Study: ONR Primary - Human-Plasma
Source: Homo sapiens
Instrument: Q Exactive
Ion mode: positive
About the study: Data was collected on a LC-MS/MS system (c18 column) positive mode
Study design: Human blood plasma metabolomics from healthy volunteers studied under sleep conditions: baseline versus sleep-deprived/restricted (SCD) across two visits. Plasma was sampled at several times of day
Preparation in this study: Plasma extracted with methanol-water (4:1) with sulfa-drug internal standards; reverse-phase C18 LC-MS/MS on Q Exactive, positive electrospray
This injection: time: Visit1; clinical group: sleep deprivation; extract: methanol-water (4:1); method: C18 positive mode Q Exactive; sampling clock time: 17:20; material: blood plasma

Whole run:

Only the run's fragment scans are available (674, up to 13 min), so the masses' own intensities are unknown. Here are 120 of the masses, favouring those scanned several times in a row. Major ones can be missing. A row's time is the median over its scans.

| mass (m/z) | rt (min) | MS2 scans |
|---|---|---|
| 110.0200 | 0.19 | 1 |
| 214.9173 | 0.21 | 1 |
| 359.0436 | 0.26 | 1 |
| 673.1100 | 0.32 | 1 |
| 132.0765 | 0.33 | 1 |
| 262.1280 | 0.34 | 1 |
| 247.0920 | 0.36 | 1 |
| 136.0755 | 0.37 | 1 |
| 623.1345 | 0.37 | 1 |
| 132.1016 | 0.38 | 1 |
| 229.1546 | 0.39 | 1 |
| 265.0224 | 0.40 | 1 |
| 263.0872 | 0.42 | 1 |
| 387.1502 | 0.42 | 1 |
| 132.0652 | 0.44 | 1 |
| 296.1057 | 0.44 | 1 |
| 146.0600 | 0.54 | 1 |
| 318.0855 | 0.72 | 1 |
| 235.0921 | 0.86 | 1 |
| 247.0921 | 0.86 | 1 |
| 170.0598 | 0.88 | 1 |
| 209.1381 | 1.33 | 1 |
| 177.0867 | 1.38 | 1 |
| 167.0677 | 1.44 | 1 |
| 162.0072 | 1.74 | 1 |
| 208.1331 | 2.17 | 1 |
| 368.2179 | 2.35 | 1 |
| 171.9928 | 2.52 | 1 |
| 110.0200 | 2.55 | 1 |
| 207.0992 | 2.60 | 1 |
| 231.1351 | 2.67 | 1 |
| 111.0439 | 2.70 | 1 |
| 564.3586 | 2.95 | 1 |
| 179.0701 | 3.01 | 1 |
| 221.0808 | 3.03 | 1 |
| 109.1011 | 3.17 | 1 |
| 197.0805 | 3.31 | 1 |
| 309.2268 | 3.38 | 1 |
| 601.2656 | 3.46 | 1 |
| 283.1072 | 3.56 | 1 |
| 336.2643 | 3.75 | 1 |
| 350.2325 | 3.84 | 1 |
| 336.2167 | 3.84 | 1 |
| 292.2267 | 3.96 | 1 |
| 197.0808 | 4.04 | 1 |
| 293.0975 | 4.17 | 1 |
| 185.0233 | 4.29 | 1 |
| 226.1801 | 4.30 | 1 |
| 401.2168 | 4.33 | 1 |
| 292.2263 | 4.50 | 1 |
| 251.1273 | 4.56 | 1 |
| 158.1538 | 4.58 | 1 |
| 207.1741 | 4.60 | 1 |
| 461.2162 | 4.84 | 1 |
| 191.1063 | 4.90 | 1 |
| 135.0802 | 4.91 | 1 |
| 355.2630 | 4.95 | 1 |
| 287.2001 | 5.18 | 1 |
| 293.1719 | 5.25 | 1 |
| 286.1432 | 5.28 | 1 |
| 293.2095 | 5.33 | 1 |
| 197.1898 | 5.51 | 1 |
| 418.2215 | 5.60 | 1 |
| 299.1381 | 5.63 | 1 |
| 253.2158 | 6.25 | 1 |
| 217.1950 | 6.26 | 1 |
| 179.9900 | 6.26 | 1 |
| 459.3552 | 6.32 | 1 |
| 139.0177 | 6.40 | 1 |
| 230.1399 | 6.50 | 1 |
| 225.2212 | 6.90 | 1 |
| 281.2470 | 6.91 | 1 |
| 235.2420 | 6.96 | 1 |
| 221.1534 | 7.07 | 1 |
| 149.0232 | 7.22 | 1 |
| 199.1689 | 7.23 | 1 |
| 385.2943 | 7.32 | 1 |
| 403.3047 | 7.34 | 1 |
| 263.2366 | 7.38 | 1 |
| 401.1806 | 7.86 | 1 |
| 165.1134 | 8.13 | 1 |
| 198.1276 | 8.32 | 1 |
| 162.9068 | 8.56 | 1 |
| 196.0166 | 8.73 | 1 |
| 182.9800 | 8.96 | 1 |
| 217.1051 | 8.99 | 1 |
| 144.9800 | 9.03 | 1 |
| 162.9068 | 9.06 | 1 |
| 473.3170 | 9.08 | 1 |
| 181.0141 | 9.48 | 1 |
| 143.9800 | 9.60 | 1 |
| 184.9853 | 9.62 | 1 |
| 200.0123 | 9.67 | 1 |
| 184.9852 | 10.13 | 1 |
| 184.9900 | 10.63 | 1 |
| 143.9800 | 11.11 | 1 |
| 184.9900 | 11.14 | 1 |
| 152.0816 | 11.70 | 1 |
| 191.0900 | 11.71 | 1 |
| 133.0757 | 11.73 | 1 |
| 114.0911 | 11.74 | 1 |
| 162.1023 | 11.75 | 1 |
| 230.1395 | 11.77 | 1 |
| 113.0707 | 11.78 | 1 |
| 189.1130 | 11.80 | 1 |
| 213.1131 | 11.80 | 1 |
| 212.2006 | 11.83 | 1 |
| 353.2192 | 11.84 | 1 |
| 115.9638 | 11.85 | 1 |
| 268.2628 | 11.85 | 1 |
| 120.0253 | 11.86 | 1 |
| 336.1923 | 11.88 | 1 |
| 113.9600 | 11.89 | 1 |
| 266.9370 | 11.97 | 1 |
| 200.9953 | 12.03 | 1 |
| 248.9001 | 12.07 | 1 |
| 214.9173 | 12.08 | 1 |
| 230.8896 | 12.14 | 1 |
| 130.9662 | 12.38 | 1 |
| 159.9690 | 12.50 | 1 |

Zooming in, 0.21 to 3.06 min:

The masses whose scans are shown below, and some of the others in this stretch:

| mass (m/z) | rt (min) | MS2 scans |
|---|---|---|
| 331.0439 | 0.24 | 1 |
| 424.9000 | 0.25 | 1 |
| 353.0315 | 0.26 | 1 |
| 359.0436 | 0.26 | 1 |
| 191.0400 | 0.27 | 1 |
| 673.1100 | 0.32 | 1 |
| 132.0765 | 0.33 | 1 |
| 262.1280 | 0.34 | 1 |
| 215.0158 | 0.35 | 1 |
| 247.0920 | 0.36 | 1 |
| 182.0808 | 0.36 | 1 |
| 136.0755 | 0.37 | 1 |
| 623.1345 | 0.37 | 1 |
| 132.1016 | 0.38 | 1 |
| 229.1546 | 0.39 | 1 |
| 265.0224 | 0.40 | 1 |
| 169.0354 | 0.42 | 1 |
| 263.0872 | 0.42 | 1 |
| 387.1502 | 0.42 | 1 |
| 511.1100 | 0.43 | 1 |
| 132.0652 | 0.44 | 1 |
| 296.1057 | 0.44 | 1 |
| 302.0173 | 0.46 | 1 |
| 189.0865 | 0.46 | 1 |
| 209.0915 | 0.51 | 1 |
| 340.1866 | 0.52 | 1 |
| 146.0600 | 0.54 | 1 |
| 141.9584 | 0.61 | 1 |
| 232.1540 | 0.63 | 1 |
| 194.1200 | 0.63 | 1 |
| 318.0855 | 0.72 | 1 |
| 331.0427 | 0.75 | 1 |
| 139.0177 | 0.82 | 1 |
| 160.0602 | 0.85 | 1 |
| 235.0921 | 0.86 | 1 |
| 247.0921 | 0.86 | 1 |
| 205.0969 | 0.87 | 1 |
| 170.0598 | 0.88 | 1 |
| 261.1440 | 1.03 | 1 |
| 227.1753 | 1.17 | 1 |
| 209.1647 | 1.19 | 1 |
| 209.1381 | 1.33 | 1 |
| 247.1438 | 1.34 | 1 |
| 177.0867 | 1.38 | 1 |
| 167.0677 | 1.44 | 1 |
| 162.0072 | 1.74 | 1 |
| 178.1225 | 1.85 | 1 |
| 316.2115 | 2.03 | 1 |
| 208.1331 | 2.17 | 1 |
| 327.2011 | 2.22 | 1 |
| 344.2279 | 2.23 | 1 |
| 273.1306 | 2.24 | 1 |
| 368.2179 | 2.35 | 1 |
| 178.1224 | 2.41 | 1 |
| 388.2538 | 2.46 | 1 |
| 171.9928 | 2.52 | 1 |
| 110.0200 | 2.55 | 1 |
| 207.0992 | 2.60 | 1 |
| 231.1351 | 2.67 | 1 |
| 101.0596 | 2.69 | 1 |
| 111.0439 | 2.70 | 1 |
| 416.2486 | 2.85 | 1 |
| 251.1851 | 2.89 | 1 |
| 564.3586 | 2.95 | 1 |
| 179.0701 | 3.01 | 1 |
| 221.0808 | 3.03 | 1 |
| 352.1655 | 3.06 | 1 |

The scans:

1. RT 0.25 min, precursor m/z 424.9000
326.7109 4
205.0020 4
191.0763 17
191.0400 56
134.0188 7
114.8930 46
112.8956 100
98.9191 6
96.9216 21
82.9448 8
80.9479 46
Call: Reads as inorganic or metal-containing ion.

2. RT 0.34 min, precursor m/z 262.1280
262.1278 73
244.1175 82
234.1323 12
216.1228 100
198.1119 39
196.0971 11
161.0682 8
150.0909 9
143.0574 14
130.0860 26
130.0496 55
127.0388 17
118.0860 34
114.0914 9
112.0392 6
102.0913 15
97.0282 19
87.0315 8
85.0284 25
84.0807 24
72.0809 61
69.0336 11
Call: Composition C11H20NO6+; not identified further. Likely class: Carboxylic acids and derivatives.
Annotated peaks:
  262.1278 C11H20NO6+ precursor
  244.1175 C11H18NO5+ loss of H2O
  234.1323 C10H20NO5+ loss of CO
  216.1228 C10H18NO4+ loss of CH2O2
  198.1119 C10H16NO3+ loss of CH2O2 + H2O
  196.0971 C10H14NO3+
  150.0909 C9H12NO+
  130.0860 C6H12NO2+ loss of C5H8O4
  130.0496 C5H8NO3+ loss of C6H12O3
  127.0388 C6H7O3+ loss of C5H13NO3
  118.0860 C5H12NO2+ loss of C6H8O4
  114.0914 C6H12NO+ loss of C5H8O5
  112.0392 C5H6NO2+ loss of C6H14O4
  102.0913 C5H12NO+ loss of C6H8O5
  97.0282 C5H5O2+ loss of C6H15NO4
  85.0284 C4H5O2+ loss of C7H15NO4
  84.0807 C5H10N+ loss of C6H10O6
  72.0809 C4H10N+ loss of C7H10O6
  69.0336 C4H5O+ loss of C7H15NO5
Ranked candidates for C11H21NO7 [M+H-H2O]+:
  N-(1-Deoxy-1-fructosyl)valine, CC(C)C(NCC1(O)OC(CO)C(O)C1O)C(=O)O (0.08)
  CC(C)C(NCC(=O)C(O)C(O)C(O)CO)C(=O)O (0.04)
  other (0.88)

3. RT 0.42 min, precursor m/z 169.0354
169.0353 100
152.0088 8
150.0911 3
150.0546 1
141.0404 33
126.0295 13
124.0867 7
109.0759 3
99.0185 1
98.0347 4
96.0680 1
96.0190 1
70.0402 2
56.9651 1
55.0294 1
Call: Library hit: Uric acid; C5H4N4O3; [M+H]+; c1(=O)[nH]c(=O)c2[nH]c(=O)[nH]c2[nH]1. Belongs to Imidazopyrimidines.
Annotated peaks:
  169.0353 C5H5N4O3+ precursor
  141.0404 C4H5N4O2+ loss of CO
  126.0295 C4H4N3O2+ loss of HNCO
  99.0185 C3H3N2O2+ loss of C2H2N2O
  98.0347 C3H4N3O+ loss of C2HNO2
  96.0190 C3H2N3O+ loss of C2H3NO2
  55.0294 C2H3N2+ loss of C3H2N2O3

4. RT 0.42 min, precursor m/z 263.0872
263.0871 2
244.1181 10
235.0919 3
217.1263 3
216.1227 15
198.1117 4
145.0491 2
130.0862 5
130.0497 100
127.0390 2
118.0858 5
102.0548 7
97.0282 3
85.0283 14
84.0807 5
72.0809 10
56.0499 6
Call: C9H15N2O7+; most likely C9H14N2O7 as [M+H]+. No structure assigned. Likely class: Carboxylic acids and derivatives.
Annotated peaks:
  263.0871 C9H15N2O7+ precursor
  130.0862 C6H12NO2+ loss of C3H3NO5
  130.0497 C5H8NO3+ loss of C4H7NO4
  118.0858 C5H12NO2+ loss of C4H3NO5
  102.0548 C4H8NO2+ loss of C5H7NO5
  85.0283 C4H5O2+ loss of C5H10N2O5
  84.0807 C5H10N+ loss of C4H5NO7
  72.0809 C4H10N+ loss of C5H5NO7
  56.0499 C3H6N+
Ranked candidates for C9H14N2O7 [M+H]+:
  O=CN(CCN(CC(=O)O)CC(=O)O)CC(=O)O (in silico) (0.21)
  other (0.79)

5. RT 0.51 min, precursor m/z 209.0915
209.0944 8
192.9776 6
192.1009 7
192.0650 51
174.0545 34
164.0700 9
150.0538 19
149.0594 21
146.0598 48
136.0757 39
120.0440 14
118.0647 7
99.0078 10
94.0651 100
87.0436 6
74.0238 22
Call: Putatively Kynurenine (C10H12N2O3, [M+H]+): C(=O)(O)C(N)CC(=O)c1ccccc1N. Belongs to Organic oxygen compounds / Organooxygen compounds.
Annotated peaks:
  192.0650 C10H10NO3+ loss of NH3
  174.0545 C10H8NO2+ loss of H2O + NH3
  164.0700 C9H10NO2+ loss of CH3NO
  150.0538 C8H8NO2+ loss of C2H5NO
  146.0598 C9H8NO+ loss of CH5NO2
  136.0757 C8H10NO+ (*CC(=O)c1ccccc1N)
  120.0440 C7H6NO+ (*C(=O)c1ccccc1N)
  118.0647 C8H8N+ loss of C2H5NO3
  99.0078 C4H3O3+ loss of C6H10N2
  94.0651 C6H8N+ (*c1ccccc1N)
  74.0238 C2H4NO2+ loss of C8H9NO

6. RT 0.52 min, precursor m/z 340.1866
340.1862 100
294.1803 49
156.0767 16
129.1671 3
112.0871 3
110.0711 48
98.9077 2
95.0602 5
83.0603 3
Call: Best ion formula, uncertain: C16H26N3O5+. Likely class: Carboxylic acids and derivatives.
Annotated peaks:
  340.1862 C16H26N3O5+ precursor
  294.1803 C15H24N3O3+ loss of CH2O2
  156.0767 C6H10N3O2+ loss of C10H16O3
  112.0871 C5H10N3+
  110.0711 C5H8N3+
  95.0602 C5H7N2+
  83.0603 C4H7N2+

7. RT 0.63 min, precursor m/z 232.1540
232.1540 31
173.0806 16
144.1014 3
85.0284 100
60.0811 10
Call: Composition C11H22NO4+; not identified further. Likely class: Fatty Acyls.
Annotated peaks:
  232.1540 C11H22NO4+ precursor
  173.0806 C8H13O4+ loss of C3H9N
  85.0284 C4H5O2+ loss of C7H17NO2
  60.0811 C3H10N+ loss of C8H12O4

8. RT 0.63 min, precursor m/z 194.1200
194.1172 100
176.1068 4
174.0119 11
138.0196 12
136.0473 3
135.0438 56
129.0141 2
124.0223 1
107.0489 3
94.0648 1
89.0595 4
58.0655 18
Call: C11H16NO2+; most likely C11H15NO2 as [M+H]+. No structure assigned.
Annotated peaks:
  194.1172 C11H16NO2+ precursor
  176.1068 C11H14NO+ loss of H2O
  135.0438 C8H7O2+ loss of C3H9N
  107.0489 C7H7O+ loss of C4H9NO
  58.0655 C3H8N+ loss of C8H8O2
Ranked candidates for C11H15NO2 [M+H]+:
  Butyl 4-aminobenzoate, CCCCOC(=O)c1ccc(N)cc1 (0.17)
  other (0.83)

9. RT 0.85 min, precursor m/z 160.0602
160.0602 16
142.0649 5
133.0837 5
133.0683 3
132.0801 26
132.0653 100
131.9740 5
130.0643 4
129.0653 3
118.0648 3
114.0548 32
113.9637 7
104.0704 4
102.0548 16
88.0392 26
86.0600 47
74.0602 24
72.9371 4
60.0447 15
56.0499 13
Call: Composition C6H10NO4+; not identified further. Likely class: Carboxylic acids and derivatives. May be an in-source fragment.
Annotated peaks:
  160.0602 C6H10NO4+ precursor
  132.0653 C5H10NO3+ loss of CO
  114.0548 C5H8NO2+ loss of CH2O2
  102.0548 C4H8NO2+ loss of C2H2O2
  88.0392 C3H6NO2+ loss of C3H4O2
  86.0600 C4H8NO+ loss of C2H2O3
  74.0602 C3H8NO+ loss of C3H2O3
  60.0447 C2H6NO+ loss of C4H4O3
  56.0499 C3H6N+ loss of C3H4O4

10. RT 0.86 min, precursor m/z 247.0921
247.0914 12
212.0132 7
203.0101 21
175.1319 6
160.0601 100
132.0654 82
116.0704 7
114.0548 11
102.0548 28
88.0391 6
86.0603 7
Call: Composition C9H15N2O6+; not identified further. Likely class: Carboxylic acids and derivatives.
Annotated peaks:
  247.0914 C9H15N2O6+ precursor
  160.0601 C6H10NO4+ loss of C3H5NO2
  132.0654 C5H10NO3+ loss of C4H5NO3
  116.0704 C5H10NO2+ loss of C4H5NO4
  114.0548 C5H8NO2+ loss of C4H7NO4
  102.0548 C4H8NO2+ loss of C5H7NO4
  88.0391 C3H6NO2+ loss of C6H9NO4
  86.0603 C4H8NO+ loss of C5H7NO5
Ranked candidates:
  O=C(O)CN(CO)CCN(CC(=O)O)CC(=O)O as [M+H-H2O]+ (0.17)
  C=[N+](CCN(CC(=O)O)CC(=O)O)CC(=O)O as [M]+ (0.06)
  other (0.77)

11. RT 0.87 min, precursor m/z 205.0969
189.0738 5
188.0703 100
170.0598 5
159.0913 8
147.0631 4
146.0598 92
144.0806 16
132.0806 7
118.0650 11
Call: Putatively Tryptophan (C11H12N2O2, [M+H]+): C(c1c[nH]c2ccccc12)C(N)C(=O)O Could also be O=C(O)CNCc1c[nH]c2ccccc12. Compound class: Indoles and derivatives.
Annotated peaks:
  188.0703 C11H10NO2+ loss of NH3
  170.0598 C11H8NO+ loss of H2O + NH3
  159.0913 C10H11N2+ loss of CH2O2
  146.0598 C9H8NO+ loss of C2H5NO
  144.0806 C10H10N+ loss of CH3NO2
  132.0806 C9H10N+ loss of C2H3NO2
  118.0650 C8H8N+ loss of C3H5NO2

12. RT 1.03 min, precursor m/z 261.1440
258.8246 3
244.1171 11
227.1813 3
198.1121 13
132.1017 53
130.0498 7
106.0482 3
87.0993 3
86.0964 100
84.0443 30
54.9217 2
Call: [M+H]+, C11H20N2O5, CC(C)CC(NC(=O)CCC(N)C(=O)O)C(=O)O, gamma-Glutamylleucine [level 2] Isomers are not excluded. (Organic acids and derivatives / Carboxylic acids and derivatives).
Annotated peaks:
  244.1171 C11H18NO5+ loss of NH3
  198.1121 C10H16NO3+ loss of CH5NO2
  132.1017 C6H14NO2+ loss of C5H7NO3
  130.0498 C5H8NO3+ loss of C6H13NO2
  86.0964 C5H12N+ loss of C6H9NO5
  84.0443 C4H6NO+ loss of C7H15NO4

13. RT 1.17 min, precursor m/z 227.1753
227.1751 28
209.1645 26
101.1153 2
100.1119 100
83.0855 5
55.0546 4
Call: Composition C12H23N2O2+; not identified further.
Annotated peaks:
  227.1751 C12H23N2O2+ precursor
  209.1645 C12H21N2O+ loss of H2O
  100.1119 C6H14N+ loss of C6H9NO2
  83.0855 C6H11+ loss of C6H12N2O2
  55.0546 C4H7+ loss of C8H16N2O2

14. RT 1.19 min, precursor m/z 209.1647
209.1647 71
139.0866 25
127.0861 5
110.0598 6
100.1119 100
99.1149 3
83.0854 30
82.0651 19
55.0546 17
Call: Composition C12H21N2O+; not identified further.
Annotated peaks:
  209.1647 C12H21N2O+ precursor
  139.0866 C7H11N2O+ loss of C5H10
  127.0861 C6H11N2O+ loss of C6H10
  110.0598 C6H8NO+ loss of C6H13N
  100.1119 C6H14N+ loss of C6H7NO
  83.0854 C6H11+ loss of C6H10N2O
  82.0651 C5H8N+ loss of C7H13NO
  55.0546 C4H7+ loss of C8H14N2O

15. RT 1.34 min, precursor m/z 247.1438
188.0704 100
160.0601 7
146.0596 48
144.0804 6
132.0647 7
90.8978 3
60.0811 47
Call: Composition C14H19N2O2+; not identified further. Likely class: Carboxylic acids and derivatives.
Annotated peaks:
  188.0704 C11H10NO2+ loss of C3H9N
  146.0596 C9H8NO+ loss of C5H11NO
  144.0804 C10H10N+ loss of C4H9NO2
  60.0811 C3H10N+ loss of C11H9NO2

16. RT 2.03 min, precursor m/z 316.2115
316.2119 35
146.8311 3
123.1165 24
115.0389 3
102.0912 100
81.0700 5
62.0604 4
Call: C16H30NO5+; most likely C16H29NO5 as [M+H]+. No structure assigned. Likely class: Fatty Acyls.
Annotated peaks:
  316.2119 C16H30NO5+ precursor
  123.1165 C9H15+ loss of C7H15NO5
  102.0912 C5H12NO+
  81.0700 C6H9+
  62.0604 C2H8NO+
Ranked candidates for C16H29NO5 [M+H]+:
  COC(=O)CCC(=O)OCCN1C(C)(C)CC(O)CC1(C)C (0.11)
  CC1(C)CC(OC(=O)CCCC(=O)O)CC(C)(C)N1CCO (in silico) (0.03)
  COC(=O)CCC(=O)OC1CC(C)(C)N(CCO)C(C)(C)C1 (in silico) (0.03)
  other (0.83)

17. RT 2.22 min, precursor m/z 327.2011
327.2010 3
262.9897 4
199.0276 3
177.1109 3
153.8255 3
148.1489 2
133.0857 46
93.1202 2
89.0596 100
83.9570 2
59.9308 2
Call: [M+H]+ of C14H30O8: heptaethylene glycol, OCCOCCOCCOCCOCCOCCOCCO. Likely class: Organooxygen compounds.
Annotated peaks:
  327.2010 C14H31O8+ precursor
  133.0857 C6H13O3+ (*CCOCCOCCO)
  89.0596 C4H9O2+ (*CCOCCO)
Ranked candidates for C14H30O8 [M+H]+:
  heptaethylene glycol, OCCOCCOCCOCCOCCOCCOCCO (0.95)
  other (0.05)

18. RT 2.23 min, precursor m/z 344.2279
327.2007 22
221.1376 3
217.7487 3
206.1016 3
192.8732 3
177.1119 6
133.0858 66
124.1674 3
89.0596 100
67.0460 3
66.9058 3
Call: Comes out with scan 17, and the two masses fit one molecule, C14H30O8, as [M+H]+ there and [M+NH4]+ here. [M+NH4]+ of C14H30O8: heptaethylene glycol, OCCOCCOCCOCCOCCOCCOCCO. Likely class: Organooxygen compounds.
Annotated peaks:
  327.2007 C14H31O8+ loss of NH3
  177.1119 C8H17O4+ (*CCOCCOCCOCCO)
  133.0858 C6H13O3+ (*CCOCCOCCO)
  89.0596 C4H9O2+ (*CCOCCO)
Ranked candidates for C14H30O8 [M+NH4]+:
  heptaethylene glycol, OCCOCCOCCOCCOCCOCCOCCO (0.95)
  other (0.05)

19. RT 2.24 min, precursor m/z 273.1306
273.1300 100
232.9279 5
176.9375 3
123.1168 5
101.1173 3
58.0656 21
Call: Reads as inorganic or metal-containing ion. A better scan would help confirm this.

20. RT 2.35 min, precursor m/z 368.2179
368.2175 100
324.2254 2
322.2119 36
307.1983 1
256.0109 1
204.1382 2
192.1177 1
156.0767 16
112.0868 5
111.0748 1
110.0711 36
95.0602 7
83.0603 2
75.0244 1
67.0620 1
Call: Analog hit: a known compound | CCCCCCCC(C)NC(Cc1cnc[nH]1)C(=O)O | [M+H]+ | delta +86.0004 | +C3H2O3. That gives C18H29N3O5 ([M+H]+).
Annotated peaks:
  368.2175 C18H30N3O5+ precursor
  322.2119 C17H28N3O3+ loss of CH2O2
  156.0767 C6H10N3O2+
  112.0868 C5H10N3+
  110.0711 C5H8N3+
  95.0602 C5H7N2+
  83.0603 C4H7N2+

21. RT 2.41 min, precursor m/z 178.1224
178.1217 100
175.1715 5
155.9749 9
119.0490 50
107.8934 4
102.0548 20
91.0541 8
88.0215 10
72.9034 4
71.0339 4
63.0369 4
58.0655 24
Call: Composition C11H16NO+; not identified further.
Annotated peaks:
  178.1217 C11H16NO+ precursor
  119.0490 C8H7O+ loss of C3H9N
  91.0541 C7H7+ loss of C4H9NO
  58.0655 C3H8N+ loss of C8H8O
Ranked candidates for C11H16NO [M]+:
  (2-formylphenyl)methyl-trimethylazanium, C[N+](C)(C)Cc1ccccc1C=O (0.29)
  trimethyl(phenacyl)azanium, C[N+](C)(C)CC(=O)c1ccccc1 (0.17)
  trimethyl-(4-methylbenzoyl)azanium, Cc1ccc(C(=O)[N+](C)(C)C)cc1 (0.06)
  [(E)-2-(4-hydroxyphenyl)ethenyl]-trimethylazanium, C[N+](C)(C)C=Cc1ccc(O)cc1 (0.05)
  (3-formylphenyl)methyl-trimethylazanium, C[N+](C)(C)Cc1cccc(C=O)c1 (0.05)
  other (0.38)

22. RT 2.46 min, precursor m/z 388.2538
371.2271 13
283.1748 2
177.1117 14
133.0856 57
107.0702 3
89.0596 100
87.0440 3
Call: [M+NH4]+ of C16H34O9: Octaethylene glycol, OCCOCCOCCOCCOCCOCCOCCOCCO. Likely class: Organooxygen compounds.
Annotated peaks:
  371.2271 C16H35O9+ loss of NH3
  177.1117 C8H17O4+ (*CCOCCOCCOCCO)
  133.0856 C6H13O3+ (*CCOCCOCCO)
  89.0596 C4H9O2+ (*CCOCCO)
Ranked candidates for C16H34O9 [M+NH4]+:
  Octaethylene glycol, OCCOCCOCCOCCOCCOCCOCCOCCO (0.90)
  other (0.10)

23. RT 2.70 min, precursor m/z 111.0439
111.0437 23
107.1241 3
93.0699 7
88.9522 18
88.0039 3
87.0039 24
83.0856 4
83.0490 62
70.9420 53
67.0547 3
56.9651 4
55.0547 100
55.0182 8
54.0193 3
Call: Composition C6H7O2+; not identified further.
Annotated peaks:
  111.0437 C6H7O2+ precursor
  83.0490 C5H7O+ loss of CO
  55.0547 C4H7+ loss of C2O2
  55.0182 C3H3O+ loss of C3H4O

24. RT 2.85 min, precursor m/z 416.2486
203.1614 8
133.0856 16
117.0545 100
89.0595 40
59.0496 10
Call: C17H38NO10+; most likely C17H34O10 as [M+NH4]+. No structure assigned.
Annotated peaks:
  133.0856 C6H13O3+
  117.0545 C5H9O3+
  89.0595 C4H9O2+
  59.0496 C3H7O+
Ranked candidates for C17H34O10 [M+NH4]+:
  COC(=O)COCCOCCOCCOCCOCCOCCOCCO (0.46)
  O=C(O)CCOCCOCCOCCOCCOCCOCCOCCO (0.07)
  other (0.47)

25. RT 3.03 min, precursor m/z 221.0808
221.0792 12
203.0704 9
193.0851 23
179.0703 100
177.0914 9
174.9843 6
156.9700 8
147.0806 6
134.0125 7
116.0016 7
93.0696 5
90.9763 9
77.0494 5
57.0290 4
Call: Composition C12H13O4+; not identified further.
Annotated peaks:
  221.0792 C12H13O4+ precursor
  203.0704 C12H11O3+ loss of H2O
  193.0851 C11H13O3+ loss of CO
  179.0703 C10H11O3+ loss of C2H2O
  177.0914 C11H13O2+ loss of CO2
  147.0806 C10H11O+ loss of C2H2O3
  93.0696 C7H9+ loss of C5H4O4
Ranked candidates for C12H14O5 [M+H-H2O]+:
  3-carboxy-4-methyl-5-propylene-2-furanpropanoic acid, CC=Cc1oc(CCC(=O)O)c(C(=O)O)c1C (0.27)
  3,4-dimethyl-5-carboxyethyl-2-furanacrylic acid, Cc1c(C=CC(=O)O)oc(CCC(=O)O)c1C (0.05)
  other (0.68)

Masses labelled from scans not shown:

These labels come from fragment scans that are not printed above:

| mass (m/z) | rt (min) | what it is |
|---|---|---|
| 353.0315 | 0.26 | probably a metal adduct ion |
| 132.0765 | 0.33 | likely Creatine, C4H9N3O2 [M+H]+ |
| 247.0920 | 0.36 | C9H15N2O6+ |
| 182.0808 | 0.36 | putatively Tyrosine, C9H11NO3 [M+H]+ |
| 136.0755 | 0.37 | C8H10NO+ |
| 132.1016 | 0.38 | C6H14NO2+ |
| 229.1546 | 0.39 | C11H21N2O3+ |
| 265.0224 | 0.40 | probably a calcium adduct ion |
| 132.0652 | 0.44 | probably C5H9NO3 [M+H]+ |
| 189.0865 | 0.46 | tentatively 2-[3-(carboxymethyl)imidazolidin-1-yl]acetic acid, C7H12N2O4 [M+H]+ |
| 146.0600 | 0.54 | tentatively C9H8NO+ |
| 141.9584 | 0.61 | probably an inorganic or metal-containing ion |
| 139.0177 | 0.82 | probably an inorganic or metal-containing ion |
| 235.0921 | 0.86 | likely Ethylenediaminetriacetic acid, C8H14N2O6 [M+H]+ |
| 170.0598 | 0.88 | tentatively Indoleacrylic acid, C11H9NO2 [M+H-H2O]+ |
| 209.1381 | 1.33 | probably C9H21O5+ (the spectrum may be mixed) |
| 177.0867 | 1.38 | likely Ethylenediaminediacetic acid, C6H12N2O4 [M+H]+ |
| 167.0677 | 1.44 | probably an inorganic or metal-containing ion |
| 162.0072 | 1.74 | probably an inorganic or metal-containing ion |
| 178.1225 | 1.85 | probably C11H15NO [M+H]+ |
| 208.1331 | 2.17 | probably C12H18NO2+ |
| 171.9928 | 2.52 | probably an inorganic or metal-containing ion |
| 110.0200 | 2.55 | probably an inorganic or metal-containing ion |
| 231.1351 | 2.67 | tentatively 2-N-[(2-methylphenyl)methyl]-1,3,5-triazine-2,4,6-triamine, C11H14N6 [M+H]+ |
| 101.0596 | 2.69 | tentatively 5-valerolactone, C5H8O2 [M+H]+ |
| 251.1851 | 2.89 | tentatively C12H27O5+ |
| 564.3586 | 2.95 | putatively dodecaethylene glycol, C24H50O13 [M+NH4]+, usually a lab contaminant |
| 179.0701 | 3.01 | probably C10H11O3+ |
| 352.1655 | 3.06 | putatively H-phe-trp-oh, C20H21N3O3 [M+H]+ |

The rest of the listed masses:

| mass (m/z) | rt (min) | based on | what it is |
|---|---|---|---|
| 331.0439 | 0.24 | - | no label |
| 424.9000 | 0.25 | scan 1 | probably an inorganic or metal-containing ion |
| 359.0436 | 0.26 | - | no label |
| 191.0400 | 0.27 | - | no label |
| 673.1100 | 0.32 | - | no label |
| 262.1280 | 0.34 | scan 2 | C11H20NO6+ |
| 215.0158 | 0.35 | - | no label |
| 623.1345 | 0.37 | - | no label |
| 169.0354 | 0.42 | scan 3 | putatively Uric acid, C5H4N4O3 [M+H]+ |
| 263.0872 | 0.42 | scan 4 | probably C9H14N2O7 [M+H]+ |
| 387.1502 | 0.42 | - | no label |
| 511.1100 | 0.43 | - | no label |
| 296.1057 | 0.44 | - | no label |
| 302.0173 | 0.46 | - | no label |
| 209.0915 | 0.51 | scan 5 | putatively Kynurenine, C10H12N2O3 [M+H]+ |
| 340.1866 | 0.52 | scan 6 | tentatively C16H26N3O5+ |
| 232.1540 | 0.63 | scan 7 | C11H22NO4+ |
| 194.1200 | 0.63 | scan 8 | probably C11H15NO2 [M+H]+ |
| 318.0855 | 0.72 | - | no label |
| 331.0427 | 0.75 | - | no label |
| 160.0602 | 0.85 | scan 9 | C6H10NO4+ |
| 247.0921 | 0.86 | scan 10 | C9H15N2O6+ |
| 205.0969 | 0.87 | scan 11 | putatively Tryptophan or an isomer, C11H12N2O2 [M+H]+ |
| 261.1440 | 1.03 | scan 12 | putatively gamma-Glutamylleucine or an isomer, C11H20N2O5 [M+H]+ |
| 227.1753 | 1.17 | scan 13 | C12H23N2O2+ |
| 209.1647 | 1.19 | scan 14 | C12H21N2O+ |
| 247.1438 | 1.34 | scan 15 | C14H19N2O2+ |
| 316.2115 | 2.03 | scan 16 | probably C16H29NO5 [M+H]+ |
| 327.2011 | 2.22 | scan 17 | heptaethylene glycol, C14H30O8 [M+H]+, usually a lab contaminant |
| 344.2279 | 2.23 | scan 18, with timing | probably [M+NH4]+ of the molecule that gives 327.2011 (heptaethylene glycol), usually a lab contaminant |
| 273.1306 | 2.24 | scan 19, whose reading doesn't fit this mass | no label |
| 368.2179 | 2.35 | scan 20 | probably C18H29N3O5 [M+H]+ |
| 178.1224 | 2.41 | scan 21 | C11H16NO+ |
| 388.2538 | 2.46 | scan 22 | Octaethylene glycol, C16H34O9 [M+NH4]+, usually a lab contaminant |
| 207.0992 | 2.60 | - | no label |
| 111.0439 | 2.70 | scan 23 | C6H7O2+ |
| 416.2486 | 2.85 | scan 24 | probably C17H34O10 [M+NH4]+ |
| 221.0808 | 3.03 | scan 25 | C12H13O4+ |

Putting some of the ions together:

- At 2.22 min, 2 masses probably come from one molecule, heptaethylene glycol (C14H30O8), usually a lab contaminant: 327.2011 [M+H]+ and 344.2279 [M+NH4]+.